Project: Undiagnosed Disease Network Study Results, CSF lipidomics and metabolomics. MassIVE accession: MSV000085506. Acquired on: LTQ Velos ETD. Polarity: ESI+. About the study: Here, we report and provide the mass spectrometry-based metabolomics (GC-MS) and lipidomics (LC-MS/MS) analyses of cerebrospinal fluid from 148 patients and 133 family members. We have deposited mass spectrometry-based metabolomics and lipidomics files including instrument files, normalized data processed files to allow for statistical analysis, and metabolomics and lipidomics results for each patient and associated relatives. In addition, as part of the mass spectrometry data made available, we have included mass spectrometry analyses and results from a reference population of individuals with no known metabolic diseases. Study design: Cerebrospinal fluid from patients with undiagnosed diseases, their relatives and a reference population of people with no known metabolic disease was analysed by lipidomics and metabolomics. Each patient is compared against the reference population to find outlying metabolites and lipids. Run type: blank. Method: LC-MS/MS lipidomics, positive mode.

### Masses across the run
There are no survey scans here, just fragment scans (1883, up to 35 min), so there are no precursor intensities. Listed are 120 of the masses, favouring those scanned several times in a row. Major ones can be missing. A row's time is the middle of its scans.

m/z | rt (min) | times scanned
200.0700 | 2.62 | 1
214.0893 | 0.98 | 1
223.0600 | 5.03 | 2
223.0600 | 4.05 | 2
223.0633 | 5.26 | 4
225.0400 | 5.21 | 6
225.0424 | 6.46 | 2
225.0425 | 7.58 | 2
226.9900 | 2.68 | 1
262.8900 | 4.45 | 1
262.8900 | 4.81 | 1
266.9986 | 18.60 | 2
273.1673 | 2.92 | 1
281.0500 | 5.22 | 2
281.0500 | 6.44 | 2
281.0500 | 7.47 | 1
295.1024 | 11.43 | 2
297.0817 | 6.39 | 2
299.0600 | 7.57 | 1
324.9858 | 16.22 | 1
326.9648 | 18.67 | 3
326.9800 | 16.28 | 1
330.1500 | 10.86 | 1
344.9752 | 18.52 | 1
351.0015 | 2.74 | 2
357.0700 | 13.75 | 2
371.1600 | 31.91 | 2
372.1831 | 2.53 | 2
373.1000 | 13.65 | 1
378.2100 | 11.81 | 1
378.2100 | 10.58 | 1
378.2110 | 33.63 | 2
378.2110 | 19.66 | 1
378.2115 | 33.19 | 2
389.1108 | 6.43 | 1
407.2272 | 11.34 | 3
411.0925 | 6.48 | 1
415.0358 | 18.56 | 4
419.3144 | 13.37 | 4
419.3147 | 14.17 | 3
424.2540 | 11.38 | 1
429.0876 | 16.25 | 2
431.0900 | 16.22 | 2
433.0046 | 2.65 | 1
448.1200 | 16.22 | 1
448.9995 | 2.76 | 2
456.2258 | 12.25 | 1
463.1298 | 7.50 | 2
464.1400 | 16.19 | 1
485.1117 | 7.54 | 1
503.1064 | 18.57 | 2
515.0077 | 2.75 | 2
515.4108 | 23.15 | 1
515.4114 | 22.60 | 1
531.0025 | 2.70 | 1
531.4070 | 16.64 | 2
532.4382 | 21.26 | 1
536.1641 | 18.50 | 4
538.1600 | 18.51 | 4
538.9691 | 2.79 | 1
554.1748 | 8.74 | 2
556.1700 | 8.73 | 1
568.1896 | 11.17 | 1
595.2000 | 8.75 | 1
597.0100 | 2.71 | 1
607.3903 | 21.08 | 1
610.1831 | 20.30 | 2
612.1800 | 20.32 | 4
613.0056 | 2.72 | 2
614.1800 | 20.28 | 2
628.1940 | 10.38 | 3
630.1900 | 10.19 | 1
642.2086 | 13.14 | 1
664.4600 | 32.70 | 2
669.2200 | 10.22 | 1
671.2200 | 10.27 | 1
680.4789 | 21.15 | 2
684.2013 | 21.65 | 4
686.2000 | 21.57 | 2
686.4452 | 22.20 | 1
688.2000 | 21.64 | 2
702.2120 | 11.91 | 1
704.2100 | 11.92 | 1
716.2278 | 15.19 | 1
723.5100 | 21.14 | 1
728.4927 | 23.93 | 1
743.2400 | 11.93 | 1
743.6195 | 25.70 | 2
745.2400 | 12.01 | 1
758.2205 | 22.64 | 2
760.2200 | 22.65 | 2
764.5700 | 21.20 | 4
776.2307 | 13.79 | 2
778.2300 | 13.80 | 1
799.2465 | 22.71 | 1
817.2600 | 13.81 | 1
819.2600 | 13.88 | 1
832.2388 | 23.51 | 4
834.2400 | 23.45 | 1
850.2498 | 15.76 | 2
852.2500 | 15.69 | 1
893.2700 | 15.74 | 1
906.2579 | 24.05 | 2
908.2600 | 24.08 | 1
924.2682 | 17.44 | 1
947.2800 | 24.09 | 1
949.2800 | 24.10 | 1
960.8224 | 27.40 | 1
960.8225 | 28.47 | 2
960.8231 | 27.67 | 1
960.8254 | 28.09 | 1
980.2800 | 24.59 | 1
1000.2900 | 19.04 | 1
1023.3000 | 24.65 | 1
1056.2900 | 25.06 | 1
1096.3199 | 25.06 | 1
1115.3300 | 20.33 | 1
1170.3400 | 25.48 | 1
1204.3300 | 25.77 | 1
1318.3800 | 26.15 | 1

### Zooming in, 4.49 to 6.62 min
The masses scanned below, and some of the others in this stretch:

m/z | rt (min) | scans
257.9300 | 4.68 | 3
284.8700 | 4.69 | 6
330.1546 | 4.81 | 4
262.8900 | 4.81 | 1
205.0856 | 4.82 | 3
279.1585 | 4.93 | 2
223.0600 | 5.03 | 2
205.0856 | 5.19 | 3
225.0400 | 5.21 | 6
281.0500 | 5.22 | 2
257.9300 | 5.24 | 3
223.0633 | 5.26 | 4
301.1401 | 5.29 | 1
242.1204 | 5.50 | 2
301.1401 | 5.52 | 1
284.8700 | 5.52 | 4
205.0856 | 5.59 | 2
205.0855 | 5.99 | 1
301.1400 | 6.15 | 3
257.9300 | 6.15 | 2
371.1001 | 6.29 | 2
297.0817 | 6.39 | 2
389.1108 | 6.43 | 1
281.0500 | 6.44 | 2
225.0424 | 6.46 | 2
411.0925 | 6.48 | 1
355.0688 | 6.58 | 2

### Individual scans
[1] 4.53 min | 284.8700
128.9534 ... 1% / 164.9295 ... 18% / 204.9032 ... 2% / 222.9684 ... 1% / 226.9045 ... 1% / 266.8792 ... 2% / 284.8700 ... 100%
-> Reads as inorganic or metal-containing ion.

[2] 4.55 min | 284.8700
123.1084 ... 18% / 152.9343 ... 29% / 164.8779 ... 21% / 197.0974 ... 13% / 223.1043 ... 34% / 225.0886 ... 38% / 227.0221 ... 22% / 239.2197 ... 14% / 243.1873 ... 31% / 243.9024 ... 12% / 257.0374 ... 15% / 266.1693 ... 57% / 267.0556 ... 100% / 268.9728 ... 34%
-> Reads as inorganic or metal-containing ion. This scan alone may not settle the call.

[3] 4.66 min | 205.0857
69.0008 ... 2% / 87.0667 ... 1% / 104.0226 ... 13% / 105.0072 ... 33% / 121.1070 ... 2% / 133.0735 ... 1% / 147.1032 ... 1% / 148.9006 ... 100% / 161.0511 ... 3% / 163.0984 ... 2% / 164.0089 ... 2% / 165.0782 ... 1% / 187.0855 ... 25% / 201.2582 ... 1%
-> Ion formula probably C12H13O3+. This scan alone may not settle the call. Some main peaks are unassigned, so the spectrum may be mixed.

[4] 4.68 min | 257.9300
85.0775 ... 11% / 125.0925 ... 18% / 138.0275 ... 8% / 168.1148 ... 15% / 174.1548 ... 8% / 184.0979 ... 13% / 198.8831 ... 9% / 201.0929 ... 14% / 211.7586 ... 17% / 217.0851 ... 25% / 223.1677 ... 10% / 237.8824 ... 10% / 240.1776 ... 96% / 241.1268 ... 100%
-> Formula: undetermined. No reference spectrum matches.

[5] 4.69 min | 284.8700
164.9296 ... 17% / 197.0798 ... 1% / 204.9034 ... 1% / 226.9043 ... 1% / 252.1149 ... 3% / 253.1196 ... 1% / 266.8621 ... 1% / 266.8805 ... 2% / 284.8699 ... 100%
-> Reads as inorganic or metal-containing ion.

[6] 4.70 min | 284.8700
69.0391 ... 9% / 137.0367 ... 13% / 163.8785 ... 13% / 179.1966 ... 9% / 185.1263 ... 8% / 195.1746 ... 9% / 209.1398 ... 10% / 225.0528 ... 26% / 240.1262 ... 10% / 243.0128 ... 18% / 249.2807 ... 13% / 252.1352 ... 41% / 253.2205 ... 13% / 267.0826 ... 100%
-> Reads as inorganic or metal-containing ion. This scan alone may not settle the call.

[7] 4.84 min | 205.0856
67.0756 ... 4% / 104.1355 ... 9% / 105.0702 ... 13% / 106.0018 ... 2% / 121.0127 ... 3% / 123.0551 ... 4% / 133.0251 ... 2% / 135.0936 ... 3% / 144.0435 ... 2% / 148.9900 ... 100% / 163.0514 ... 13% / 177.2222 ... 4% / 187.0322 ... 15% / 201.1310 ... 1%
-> Ion formula probably C12H13O3+. This scan alone may not settle the call. Some main peaks are unassigned, so the spectrum may be mixed.

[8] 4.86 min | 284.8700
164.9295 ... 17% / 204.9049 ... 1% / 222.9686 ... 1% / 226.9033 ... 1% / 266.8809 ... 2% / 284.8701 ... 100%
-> Reads as inorganic or metal-containing ion.

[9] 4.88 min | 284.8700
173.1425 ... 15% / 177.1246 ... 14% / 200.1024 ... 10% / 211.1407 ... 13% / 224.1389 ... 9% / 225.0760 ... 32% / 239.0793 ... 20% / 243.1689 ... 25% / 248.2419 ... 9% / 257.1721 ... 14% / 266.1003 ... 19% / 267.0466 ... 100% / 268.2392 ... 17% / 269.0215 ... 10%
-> Reads as inorganic or metal-containing ion. This scan alone may not settle the call.

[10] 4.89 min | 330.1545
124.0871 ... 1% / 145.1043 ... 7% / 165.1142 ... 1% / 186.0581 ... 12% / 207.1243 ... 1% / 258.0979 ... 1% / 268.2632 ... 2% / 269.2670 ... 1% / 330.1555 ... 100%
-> Tentative formulas, best first: C19H24NO2S+ 0.11. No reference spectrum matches.

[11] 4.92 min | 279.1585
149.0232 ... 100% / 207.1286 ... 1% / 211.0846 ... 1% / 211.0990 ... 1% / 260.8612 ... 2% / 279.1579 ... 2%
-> Ion C16H23O4+, likely [M+H]+ of C16H22O4; structure open. Class: Benzene and substituted derivatives.
Possible structures for C16H22O4 [M+H]+ (probability):
- 0.26 Dibutyl phthalate, CCCCOC(=O)c1ccccc1C(=O)OCCCC
- 0.05 Diisobutyl phthalate, CC(C)COC(=O)c1ccccc1C(=O)OCC(C)C
- 0.05 Octyl hydrogen phthalate, CCCCCCCCOC(=O)c1ccccc1C(=O)O
- 0.64 other

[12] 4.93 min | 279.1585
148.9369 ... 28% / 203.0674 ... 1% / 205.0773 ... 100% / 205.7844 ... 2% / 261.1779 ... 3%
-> Ion formula probably C16H23O4+. This scan alone may not settle the call. Some main peaks are unassigned, so the spectrum may be mixed.

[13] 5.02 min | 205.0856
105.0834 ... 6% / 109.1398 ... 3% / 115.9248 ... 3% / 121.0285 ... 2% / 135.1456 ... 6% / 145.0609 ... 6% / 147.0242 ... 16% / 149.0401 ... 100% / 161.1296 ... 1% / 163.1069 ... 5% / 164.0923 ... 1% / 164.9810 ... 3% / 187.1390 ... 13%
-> Ion formula probably C12H13O3+. This scan alone may not settle the call. Some main peaks are unassigned, so the spectrum may be mixed.

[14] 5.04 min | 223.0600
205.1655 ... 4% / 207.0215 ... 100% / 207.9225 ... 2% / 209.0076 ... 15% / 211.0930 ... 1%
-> Reads as siloxane background ion. This scan alone may not settle the call.

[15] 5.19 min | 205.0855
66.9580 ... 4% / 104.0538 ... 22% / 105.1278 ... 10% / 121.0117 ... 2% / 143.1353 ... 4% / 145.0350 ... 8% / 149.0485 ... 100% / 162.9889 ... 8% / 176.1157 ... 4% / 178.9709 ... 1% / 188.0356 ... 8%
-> Ion formula probably C12H13O3+. This scan alone may not settle the call. Some main peaks are unassigned, so the spectrum may be mixed.

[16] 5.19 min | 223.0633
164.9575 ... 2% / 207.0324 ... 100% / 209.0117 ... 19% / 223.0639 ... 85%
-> Reads as siloxane background ion.

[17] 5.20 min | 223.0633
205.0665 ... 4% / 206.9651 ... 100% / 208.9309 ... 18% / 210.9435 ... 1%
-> Ion formula probably C11H12ClN2O+. This scan alone may not settle the call. Some main peaks are unassigned, so the spectrum may be mixed.

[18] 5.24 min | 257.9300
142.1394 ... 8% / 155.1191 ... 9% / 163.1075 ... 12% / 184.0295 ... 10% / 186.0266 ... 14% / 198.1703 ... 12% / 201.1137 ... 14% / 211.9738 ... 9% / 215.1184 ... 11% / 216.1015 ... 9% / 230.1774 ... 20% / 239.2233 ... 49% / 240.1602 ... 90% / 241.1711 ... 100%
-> Formula: undetermined. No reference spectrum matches.

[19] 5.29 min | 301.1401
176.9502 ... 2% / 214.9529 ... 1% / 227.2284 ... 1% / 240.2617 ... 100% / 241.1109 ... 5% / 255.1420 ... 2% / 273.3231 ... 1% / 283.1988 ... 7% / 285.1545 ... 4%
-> Ion formula C16H22NaO4+; adduct and structure open. Another ion of the same compound would help confirm this.

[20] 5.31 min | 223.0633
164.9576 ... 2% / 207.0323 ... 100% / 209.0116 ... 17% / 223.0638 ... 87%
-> Reads as siloxane background ion.

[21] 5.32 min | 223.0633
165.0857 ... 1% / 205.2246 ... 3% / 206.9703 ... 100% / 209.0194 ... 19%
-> Ion formula probably C11H12ClN2O+. This scan alone may not settle the call. Some main peaks are unassigned, so the spectrum may be mixed.

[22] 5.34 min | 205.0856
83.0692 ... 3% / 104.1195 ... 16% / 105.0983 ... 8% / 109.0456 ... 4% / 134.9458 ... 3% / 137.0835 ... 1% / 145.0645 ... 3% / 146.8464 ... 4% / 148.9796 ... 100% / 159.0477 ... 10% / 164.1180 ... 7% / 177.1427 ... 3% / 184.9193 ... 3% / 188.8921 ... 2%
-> Ion formula probably C12H13O3+. This scan alone may not settle the call. Some main peaks are unassigned, so the spectrum may be mixed.

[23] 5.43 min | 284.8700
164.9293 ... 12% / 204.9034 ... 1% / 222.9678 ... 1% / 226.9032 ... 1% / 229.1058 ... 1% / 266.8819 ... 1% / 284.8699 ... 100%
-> Reads as inorganic or metal-containing ion.

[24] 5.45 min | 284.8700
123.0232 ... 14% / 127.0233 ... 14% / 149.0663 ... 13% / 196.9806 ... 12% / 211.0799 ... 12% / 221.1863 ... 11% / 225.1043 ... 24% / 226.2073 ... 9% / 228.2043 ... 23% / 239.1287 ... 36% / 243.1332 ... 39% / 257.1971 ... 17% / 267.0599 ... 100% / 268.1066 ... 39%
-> Reads as inorganic or metal-containing ion. This scan alone may not settle the call.

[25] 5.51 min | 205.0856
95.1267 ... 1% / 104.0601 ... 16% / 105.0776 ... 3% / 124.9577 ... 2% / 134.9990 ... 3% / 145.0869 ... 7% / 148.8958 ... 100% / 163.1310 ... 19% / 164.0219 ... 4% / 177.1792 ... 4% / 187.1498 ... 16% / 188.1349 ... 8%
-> Ion formula probably C12H13O3+. This scan alone may not settle the call. Some main peaks are unassigned, so the spectrum may be mixed.

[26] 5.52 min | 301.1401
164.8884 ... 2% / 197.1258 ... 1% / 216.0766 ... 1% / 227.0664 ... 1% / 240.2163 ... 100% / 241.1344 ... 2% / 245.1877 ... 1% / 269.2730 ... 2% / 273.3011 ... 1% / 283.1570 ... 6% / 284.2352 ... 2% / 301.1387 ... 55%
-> Ion formula C16H22NaO4+; adduct and structure open. Another ion of the same compound would help confirm this.

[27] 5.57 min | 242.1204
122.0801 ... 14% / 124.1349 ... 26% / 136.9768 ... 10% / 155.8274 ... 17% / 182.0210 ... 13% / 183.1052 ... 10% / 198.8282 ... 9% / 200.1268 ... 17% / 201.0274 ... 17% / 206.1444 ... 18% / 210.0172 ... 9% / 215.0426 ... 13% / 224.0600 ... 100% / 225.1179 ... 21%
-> Losses from the precursor: HCl to 206.1444. Fragments with one fitting formula: 122.0801 C4H12NO3+. Formula: undetermined. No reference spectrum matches.

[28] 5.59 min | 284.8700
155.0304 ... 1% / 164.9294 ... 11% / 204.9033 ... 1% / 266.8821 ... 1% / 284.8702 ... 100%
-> Reads as inorganic or metal-containing ion.

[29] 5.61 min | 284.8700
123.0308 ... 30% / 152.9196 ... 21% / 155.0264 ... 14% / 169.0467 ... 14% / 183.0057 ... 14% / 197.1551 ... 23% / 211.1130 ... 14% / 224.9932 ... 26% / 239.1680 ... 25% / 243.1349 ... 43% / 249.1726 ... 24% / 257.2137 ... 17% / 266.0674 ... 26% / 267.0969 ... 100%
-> Reads as inorganic or metal-containing ion. This scan alone may not settle the call.

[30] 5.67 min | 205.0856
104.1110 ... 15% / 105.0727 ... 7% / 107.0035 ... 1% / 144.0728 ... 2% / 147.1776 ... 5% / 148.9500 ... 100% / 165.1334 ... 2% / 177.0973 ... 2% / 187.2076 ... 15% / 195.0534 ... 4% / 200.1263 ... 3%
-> Ion formula probably C12H13O3+. This scan alone may not settle the call. Some main peaks are unassigned, so the spectrum may be mixed.

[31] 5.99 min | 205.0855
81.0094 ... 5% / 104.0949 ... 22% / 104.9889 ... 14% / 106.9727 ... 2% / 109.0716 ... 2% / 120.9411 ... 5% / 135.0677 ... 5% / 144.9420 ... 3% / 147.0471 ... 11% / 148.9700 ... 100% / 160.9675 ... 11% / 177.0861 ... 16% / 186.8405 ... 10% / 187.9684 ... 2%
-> Ion formula probably C12H13O3+. This scan alone may not settle the call. Some main peaks are unassigned, so the spectrum may be mixed.

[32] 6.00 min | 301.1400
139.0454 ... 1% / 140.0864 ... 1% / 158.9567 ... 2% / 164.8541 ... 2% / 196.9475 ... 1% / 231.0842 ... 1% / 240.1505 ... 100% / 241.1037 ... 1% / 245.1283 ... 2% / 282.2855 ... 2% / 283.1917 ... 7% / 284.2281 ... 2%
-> Ion C16H22NaO4+, likely [M+Na]+ of C16H22O4; structure open. Class: Benzene and substituted derivatives. Another ion of the same compound would help confirm this.

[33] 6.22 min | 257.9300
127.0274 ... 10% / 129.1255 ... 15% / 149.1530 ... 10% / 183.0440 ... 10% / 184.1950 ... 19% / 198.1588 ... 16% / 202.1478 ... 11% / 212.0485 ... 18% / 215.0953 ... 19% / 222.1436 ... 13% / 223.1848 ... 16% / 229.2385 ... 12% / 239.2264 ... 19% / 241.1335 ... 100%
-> Formula: undetermined. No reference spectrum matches.

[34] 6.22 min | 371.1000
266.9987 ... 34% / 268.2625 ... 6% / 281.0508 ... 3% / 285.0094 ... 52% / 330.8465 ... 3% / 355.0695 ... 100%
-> Reads as siloxane background ion.

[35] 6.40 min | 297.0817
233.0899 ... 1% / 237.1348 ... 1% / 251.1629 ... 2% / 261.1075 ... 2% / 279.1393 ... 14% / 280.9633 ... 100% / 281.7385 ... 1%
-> Reads as siloxane background ion. This scan alone may not settle the call.

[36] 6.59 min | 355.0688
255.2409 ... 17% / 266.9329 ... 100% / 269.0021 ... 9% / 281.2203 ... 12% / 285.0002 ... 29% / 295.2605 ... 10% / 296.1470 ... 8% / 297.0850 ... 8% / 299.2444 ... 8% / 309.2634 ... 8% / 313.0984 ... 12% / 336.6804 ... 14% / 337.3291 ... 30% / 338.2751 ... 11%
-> Reads as siloxane background ion. This scan alone may not settle the call.

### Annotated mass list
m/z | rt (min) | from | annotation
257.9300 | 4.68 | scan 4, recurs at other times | not assigned (perhaps background, or a peak's tail)
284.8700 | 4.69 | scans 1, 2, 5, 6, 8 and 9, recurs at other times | probably an inorganic or metal-containing ion (perhaps background, or a peak's tail)
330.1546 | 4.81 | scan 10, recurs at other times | not assigned (perhaps background, or a peak's tail)
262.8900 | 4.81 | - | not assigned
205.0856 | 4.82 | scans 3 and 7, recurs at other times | tentatively C12H13O3+ (the spectrum may be mixed) (perhaps background, or a peak's tail)
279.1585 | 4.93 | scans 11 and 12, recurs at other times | probably C16H22O4 [M+H]+ (perhaps background, or a peak's tail)
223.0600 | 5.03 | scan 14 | probably a siloxane background ion
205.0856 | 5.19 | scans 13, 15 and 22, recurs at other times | tentatively C12H13O3+ (the spectrum may be mixed) (perhaps background, or a peak's tail)
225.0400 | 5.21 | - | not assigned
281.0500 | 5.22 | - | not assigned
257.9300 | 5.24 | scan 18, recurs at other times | not assigned (perhaps background, or a peak's tail)
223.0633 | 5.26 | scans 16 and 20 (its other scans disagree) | probably a siloxane background ion
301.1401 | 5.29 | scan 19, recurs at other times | probably C16H22NaO4+ (perhaps background, or a peak's tail)
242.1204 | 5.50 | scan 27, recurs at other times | not assigned (perhaps background, or a peak's tail)
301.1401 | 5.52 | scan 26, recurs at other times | probably C16H22NaO4+ (perhaps background, or a peak's tail)
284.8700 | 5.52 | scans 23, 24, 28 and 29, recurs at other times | probably an inorganic or metal-containing ion (perhaps background, or a peak's tail)
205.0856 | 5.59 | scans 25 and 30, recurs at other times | tentatively C12H13O3+ (the spectrum may be mixed) (perhaps background, or a peak's tail)
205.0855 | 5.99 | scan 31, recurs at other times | tentatively C12H13O3+ (the spectrum may be mixed) (perhaps background, or a peak's tail)
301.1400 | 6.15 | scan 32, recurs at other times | probably C16H22O4 [M+Na]+ (perhaps background, or a peak's tail)
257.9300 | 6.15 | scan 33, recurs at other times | not assigned (perhaps background, or a peak's tail)
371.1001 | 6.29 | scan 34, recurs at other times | probably a siloxane background ion (perhaps background, or a peak's tail)
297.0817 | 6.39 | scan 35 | probably a siloxane background ion
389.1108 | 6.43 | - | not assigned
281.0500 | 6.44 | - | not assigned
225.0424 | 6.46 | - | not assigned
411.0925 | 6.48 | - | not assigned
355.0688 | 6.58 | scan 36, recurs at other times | probably a siloxane background ion (perhaps background, or a peak's tail)